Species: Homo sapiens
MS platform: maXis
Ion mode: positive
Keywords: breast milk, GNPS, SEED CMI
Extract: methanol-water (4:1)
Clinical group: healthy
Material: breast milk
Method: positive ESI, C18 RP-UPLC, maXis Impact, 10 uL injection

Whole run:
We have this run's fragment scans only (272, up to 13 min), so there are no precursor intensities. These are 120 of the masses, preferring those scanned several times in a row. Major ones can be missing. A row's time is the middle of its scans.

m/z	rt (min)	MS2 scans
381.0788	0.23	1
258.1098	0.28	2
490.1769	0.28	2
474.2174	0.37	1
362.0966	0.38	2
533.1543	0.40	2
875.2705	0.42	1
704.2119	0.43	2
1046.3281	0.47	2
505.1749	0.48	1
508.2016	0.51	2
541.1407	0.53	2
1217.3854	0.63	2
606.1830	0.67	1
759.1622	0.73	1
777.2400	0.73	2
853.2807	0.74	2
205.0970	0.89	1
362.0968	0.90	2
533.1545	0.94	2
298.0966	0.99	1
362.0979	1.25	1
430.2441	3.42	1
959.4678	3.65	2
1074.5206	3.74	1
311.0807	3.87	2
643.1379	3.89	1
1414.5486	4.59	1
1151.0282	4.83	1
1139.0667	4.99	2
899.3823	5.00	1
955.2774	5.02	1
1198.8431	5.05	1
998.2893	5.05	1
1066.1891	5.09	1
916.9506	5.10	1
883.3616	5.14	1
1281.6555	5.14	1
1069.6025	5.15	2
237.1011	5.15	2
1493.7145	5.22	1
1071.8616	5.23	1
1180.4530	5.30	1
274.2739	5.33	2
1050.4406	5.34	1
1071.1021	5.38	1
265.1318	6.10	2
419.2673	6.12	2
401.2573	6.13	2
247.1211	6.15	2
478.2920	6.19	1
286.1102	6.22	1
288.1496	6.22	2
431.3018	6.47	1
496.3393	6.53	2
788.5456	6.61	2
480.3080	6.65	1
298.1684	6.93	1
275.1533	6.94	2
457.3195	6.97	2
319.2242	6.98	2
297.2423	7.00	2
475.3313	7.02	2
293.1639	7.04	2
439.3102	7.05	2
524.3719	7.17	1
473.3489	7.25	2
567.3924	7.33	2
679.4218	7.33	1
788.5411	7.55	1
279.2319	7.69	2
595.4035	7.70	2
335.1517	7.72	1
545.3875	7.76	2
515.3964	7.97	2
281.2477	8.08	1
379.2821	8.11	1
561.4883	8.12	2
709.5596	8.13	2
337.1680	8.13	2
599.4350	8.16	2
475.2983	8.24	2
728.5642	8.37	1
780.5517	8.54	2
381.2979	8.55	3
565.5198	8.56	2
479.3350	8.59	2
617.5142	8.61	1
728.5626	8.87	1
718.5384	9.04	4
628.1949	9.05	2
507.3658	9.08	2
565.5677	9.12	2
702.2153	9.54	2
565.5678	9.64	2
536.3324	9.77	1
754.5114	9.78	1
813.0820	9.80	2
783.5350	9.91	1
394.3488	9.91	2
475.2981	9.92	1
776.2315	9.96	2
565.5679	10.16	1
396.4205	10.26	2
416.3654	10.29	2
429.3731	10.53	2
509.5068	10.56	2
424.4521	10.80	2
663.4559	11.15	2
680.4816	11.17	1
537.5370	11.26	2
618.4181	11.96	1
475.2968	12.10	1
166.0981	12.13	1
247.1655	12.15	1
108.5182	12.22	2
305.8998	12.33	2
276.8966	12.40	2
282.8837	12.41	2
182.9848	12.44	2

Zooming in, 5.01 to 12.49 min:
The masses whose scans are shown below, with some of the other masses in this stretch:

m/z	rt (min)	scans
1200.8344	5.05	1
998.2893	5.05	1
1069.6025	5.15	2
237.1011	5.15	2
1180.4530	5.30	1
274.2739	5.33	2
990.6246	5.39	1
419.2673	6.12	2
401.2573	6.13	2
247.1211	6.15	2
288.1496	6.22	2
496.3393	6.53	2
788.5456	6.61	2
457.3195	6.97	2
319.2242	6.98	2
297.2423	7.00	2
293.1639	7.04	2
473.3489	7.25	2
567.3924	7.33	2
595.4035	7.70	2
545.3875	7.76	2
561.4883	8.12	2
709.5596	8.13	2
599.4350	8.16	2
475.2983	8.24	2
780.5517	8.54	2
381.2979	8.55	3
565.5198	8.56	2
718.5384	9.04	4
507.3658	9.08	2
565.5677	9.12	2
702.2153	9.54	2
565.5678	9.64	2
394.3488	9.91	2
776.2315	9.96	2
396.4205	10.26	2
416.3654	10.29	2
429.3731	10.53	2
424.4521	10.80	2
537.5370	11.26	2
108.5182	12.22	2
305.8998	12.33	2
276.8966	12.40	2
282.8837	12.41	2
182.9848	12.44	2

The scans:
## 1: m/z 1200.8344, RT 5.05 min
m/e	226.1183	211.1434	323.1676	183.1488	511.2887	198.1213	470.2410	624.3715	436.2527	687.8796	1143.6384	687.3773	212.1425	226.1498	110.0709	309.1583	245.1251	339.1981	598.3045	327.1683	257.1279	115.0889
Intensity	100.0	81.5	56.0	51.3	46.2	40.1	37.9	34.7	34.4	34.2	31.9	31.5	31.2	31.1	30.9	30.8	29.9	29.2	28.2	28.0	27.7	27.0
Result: Tentative composition C62H110N11O12+. Confidence 0.78.
Assigned peaks:
- 110.0709 C5H8N3+
- 183.1488 C10H19N2O+
- 211.1434 C11H19N2O2+
- 212.1425 C15H18N+
- 226.1183 C10H16N3O3+
- 257.1279 C15H17N2O2+
- 327.1683 C15H19N8O+
- 339.1981 C11H27N6O6+
Candidates for C62H109N11O12 [M+H]+, with the chance of each:
- C=C1NC(=O)C(C)NC(=O)C(CC(C)C)N(C)C(=O)C(C(C)C)NC(=O)C(CC(C)C)N(C)C(=O)CN(C)C(=O)C(CC)NC(=O)C(C(O)C(C)CC=CC)N(C)C(=O)C(C(C)C)N(C)C(=O)C(CC(C)C)N(C)C(=O)C(CC(C)C)N(C)C1=O, p=0.04
- CCC1NC(=O)C(C2OCC=CCC2C)N(C)C(=O)C(C(C)C)N(C)C(=O)C(CC(C)C)N(C)C(=O)C(CC(C)C)N(C)C(=O)C(C)NC(=O)C(C)NC(=O)C(CC(C)C)N(C)C(=O)C(C(C)C)NC(=O)C(CC(C)C)N(C)C(=O)CN(C)C1=O, p=0.03
- CC=CCC(C)C(=O)C1C(=O)NC(CC)C(=O)N(C)CC(=O)N(C)C(CC(C)C)C(=O)NC(C(C)C)C(=O)N(C)C(CC(C)C)C(=O)NC(C)C(=O)NC(C)C(=O)N(C)C(CC(C)C)C(=O)N(C)C(CC(C)C)C(=O)N(C)C(C(C)C)C(=O)N1C, p=0.03
- none of these, p=0.90

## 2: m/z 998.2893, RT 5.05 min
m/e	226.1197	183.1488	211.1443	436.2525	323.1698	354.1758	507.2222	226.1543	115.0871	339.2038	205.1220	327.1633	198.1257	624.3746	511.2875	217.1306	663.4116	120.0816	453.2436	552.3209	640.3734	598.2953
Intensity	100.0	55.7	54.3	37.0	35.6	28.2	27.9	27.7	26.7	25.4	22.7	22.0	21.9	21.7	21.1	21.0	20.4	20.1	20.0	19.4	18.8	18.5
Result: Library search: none. Formula: undetermined. Small ions: 115.0871 C5H11N2O+.

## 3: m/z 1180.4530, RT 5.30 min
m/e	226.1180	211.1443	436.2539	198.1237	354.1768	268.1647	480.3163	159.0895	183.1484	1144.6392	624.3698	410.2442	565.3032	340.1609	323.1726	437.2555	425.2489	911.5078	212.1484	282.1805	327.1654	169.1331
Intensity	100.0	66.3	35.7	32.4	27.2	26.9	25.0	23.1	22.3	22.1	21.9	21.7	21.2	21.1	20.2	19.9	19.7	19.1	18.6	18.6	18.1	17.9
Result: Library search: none. Formula: undetermined.

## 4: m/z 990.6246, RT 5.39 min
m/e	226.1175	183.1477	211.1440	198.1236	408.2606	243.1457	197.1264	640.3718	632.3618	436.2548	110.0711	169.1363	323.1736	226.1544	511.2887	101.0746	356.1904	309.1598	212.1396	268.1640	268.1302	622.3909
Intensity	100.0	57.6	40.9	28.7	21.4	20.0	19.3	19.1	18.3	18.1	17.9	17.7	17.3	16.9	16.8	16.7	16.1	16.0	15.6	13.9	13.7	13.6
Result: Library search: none. Formula: undetermined. Small ions: 110.0711 C5H8N3+. Commonly read as 110.0711 (histidine immonium), though other structures fit.

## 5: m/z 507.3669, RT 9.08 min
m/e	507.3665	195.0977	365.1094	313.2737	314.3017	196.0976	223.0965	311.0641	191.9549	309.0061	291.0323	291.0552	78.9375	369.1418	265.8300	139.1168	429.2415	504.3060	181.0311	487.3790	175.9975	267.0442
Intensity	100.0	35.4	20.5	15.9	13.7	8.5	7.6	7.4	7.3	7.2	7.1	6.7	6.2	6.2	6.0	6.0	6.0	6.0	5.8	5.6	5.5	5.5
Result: Tentative composition C30H51O6+. This scan alone may not settle the call.

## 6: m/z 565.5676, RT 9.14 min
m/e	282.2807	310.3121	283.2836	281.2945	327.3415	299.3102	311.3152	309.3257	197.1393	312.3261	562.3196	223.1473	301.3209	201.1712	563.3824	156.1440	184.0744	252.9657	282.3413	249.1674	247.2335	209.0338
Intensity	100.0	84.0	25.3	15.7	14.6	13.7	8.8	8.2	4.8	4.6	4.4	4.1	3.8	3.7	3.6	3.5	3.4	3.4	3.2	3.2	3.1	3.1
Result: Ion formula C36H73N2O2+; adduct and structure open. This scan alone may not settle the call.

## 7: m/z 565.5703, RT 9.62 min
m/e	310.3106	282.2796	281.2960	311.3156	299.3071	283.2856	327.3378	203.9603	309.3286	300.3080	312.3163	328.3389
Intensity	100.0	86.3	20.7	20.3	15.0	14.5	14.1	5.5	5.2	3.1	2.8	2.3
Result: Likely N-[2-(hexadecanoylamino)ethyl]octadecanamide, CCCCCCCCCCCCCCCCCC(=O)NCCNC(=O)CCCCCCCCCCCCCCC or a close isomer (C36H72N2O2, [M+H]+). Confidence 0.73. Likely class: Fatty Acyls.
Assigned peaks:
- 281.2960 C18H37N2+
- 282.2796 C18H36NO+
- 299.3071 C18H39N2O+
- 310.3106 C20H40NO+
- 327.3378 C20H43N2O+

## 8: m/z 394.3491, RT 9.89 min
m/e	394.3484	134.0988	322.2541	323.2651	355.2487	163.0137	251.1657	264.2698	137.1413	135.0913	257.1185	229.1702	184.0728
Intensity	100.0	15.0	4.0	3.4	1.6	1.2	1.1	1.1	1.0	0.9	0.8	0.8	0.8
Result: Ion formula C28H44N+; adduct and structure open. This scan alone may not settle the call.

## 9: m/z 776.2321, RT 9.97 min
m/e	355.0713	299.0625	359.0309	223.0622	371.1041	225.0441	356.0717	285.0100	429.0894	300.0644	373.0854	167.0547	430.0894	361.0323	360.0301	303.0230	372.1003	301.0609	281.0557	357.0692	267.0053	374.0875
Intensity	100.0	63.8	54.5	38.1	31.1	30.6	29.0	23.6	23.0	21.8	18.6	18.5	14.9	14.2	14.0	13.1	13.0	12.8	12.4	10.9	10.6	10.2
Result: Reads as siloxane background ion. Confidence 0.95.

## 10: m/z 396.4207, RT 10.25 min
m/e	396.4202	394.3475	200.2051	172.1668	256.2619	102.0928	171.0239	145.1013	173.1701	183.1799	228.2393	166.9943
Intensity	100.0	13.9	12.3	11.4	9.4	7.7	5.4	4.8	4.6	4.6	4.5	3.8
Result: Tentative composition C26H54NO+.

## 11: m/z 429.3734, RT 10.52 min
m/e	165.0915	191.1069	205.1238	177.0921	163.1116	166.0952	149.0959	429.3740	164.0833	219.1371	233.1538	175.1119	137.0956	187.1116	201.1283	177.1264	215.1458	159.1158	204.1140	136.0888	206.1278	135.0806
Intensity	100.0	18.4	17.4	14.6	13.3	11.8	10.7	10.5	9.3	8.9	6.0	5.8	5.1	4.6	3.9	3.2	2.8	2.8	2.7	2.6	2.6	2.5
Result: Likely formula C29H48O2 ([M+H]+, ion C29H49O2+). Confidence 0.74. Likely class: Prenol lipids.
Assigned peaks:
- 137.0956 C9H13O+
- 149.0959 C10H13O+
- 163.1116 C11H15O+
- 165.0915 C10H13O2+
- 175.1119 C12H15O+
- 187.1116 C13H15O+
- 191.1069 C12H15O2+
- 219.1371 C14H19O2+
- 233.1538 C15H21O2+
- 429.3740 C29H49O2+ precursor

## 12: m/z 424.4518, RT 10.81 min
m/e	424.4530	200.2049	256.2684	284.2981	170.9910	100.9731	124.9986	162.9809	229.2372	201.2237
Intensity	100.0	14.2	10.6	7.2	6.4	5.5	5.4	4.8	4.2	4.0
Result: Ion formula C28H58NO+; adduct and structure open. This scan alone may not settle the call.

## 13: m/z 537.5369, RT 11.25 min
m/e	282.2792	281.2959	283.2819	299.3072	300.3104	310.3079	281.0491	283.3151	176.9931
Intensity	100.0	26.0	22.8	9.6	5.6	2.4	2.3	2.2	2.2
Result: [M+H]+ of C34H68N2O2; a weak lead is N-[2-(hexadecanoylamino)ethyl]hexadecanamide, CCCCCCCCCCCCCCCC(=O)NCCNC(=O)CCCCCCCCCCCCCCC or something close to it. Confidence 0.68.
Assigned peaks:
- 281.2959 C18H37N2+
- 282.2792 C18H36NO+
- 299.3072 C18H39N2O+

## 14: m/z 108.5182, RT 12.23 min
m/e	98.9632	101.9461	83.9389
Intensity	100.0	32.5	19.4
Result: Reads as inorganic or metal-containing ion. Confidence 0.80.

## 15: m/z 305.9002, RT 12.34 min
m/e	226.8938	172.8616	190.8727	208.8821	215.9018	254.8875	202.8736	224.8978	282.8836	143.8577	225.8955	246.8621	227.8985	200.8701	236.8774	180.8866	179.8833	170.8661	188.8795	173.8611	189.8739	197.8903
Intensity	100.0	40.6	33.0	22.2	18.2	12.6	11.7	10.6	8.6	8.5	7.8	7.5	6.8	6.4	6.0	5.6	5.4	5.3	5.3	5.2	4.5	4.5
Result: Reads as inorganic or metal-containing ion. Confidence 0.80.

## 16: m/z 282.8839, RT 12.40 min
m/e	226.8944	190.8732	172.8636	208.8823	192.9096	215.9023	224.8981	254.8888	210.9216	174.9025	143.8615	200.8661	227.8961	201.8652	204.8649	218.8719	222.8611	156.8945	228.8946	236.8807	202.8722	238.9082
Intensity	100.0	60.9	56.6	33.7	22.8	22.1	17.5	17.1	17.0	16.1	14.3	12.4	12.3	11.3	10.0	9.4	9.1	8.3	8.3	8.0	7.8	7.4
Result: Reads as inorganic or metal-containing ion. Confidence 0.80.

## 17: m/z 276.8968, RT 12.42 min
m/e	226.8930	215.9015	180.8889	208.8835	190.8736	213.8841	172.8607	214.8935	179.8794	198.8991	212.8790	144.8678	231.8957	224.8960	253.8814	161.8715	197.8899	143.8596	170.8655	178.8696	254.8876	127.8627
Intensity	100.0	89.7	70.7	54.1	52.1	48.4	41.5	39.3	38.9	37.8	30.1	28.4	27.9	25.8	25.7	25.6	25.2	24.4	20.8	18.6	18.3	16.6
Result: Reads as inorganic or metal-containing ion. Confidence 0.80.

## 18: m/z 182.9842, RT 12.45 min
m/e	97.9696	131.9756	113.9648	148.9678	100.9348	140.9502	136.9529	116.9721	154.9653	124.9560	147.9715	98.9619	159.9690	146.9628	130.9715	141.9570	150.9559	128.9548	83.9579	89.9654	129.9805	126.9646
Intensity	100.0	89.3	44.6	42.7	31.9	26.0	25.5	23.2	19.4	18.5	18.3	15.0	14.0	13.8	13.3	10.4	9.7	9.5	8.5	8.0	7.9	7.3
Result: Reads as inorganic or metal-containing ion. Confidence 0.80.

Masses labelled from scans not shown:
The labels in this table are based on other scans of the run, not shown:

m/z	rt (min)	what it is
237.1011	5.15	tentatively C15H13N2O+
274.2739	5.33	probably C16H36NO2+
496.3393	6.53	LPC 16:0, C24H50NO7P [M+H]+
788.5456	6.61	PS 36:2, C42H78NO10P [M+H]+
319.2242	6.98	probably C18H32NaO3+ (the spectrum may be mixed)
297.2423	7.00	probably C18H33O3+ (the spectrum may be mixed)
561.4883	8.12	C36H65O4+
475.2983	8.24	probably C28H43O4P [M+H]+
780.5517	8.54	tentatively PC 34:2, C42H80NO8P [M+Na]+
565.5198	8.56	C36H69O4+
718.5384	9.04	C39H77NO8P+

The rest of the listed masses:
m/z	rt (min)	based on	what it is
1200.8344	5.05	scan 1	tentatively C62H110N11O12+
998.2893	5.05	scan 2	unknown
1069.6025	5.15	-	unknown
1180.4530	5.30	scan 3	unknown
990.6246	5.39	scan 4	unknown
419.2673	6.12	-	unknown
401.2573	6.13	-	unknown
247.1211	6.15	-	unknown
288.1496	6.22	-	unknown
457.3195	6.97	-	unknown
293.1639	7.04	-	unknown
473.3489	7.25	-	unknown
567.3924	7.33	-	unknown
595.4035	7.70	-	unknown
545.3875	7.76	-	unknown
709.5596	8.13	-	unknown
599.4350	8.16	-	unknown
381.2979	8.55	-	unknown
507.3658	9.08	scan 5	tentatively C30H51O6+
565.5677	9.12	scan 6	probably C36H73N2O2+
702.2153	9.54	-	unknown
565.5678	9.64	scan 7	likely N-[2-(hexadecanoylamino)ethyl]octadecanamide or an isomer, C36H72N2O2 [M+H]+, usually a lab contaminant
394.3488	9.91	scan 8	probably C28H44N+
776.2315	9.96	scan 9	probably a siloxane background ion
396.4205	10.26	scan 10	tentatively C26H54NO+
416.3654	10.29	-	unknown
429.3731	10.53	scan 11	probably C29H48O2 [M+H]+
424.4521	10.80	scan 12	probably C28H58NO+
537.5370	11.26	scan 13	tentatively N-[2-(hexadecanoylamino)ethyl]hexadecanamide or an isomer, C34H68N2O2 [M+H]+, usually a lab contaminant
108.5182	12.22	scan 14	probably an inorganic or metal-containing ion
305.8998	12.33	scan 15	probably an inorganic or metal-containing ion
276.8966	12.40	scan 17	probably an inorganic or metal-containing ion
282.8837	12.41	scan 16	probably an inorganic or metal-containing ion
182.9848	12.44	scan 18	probably an inorganic or metal-containing ion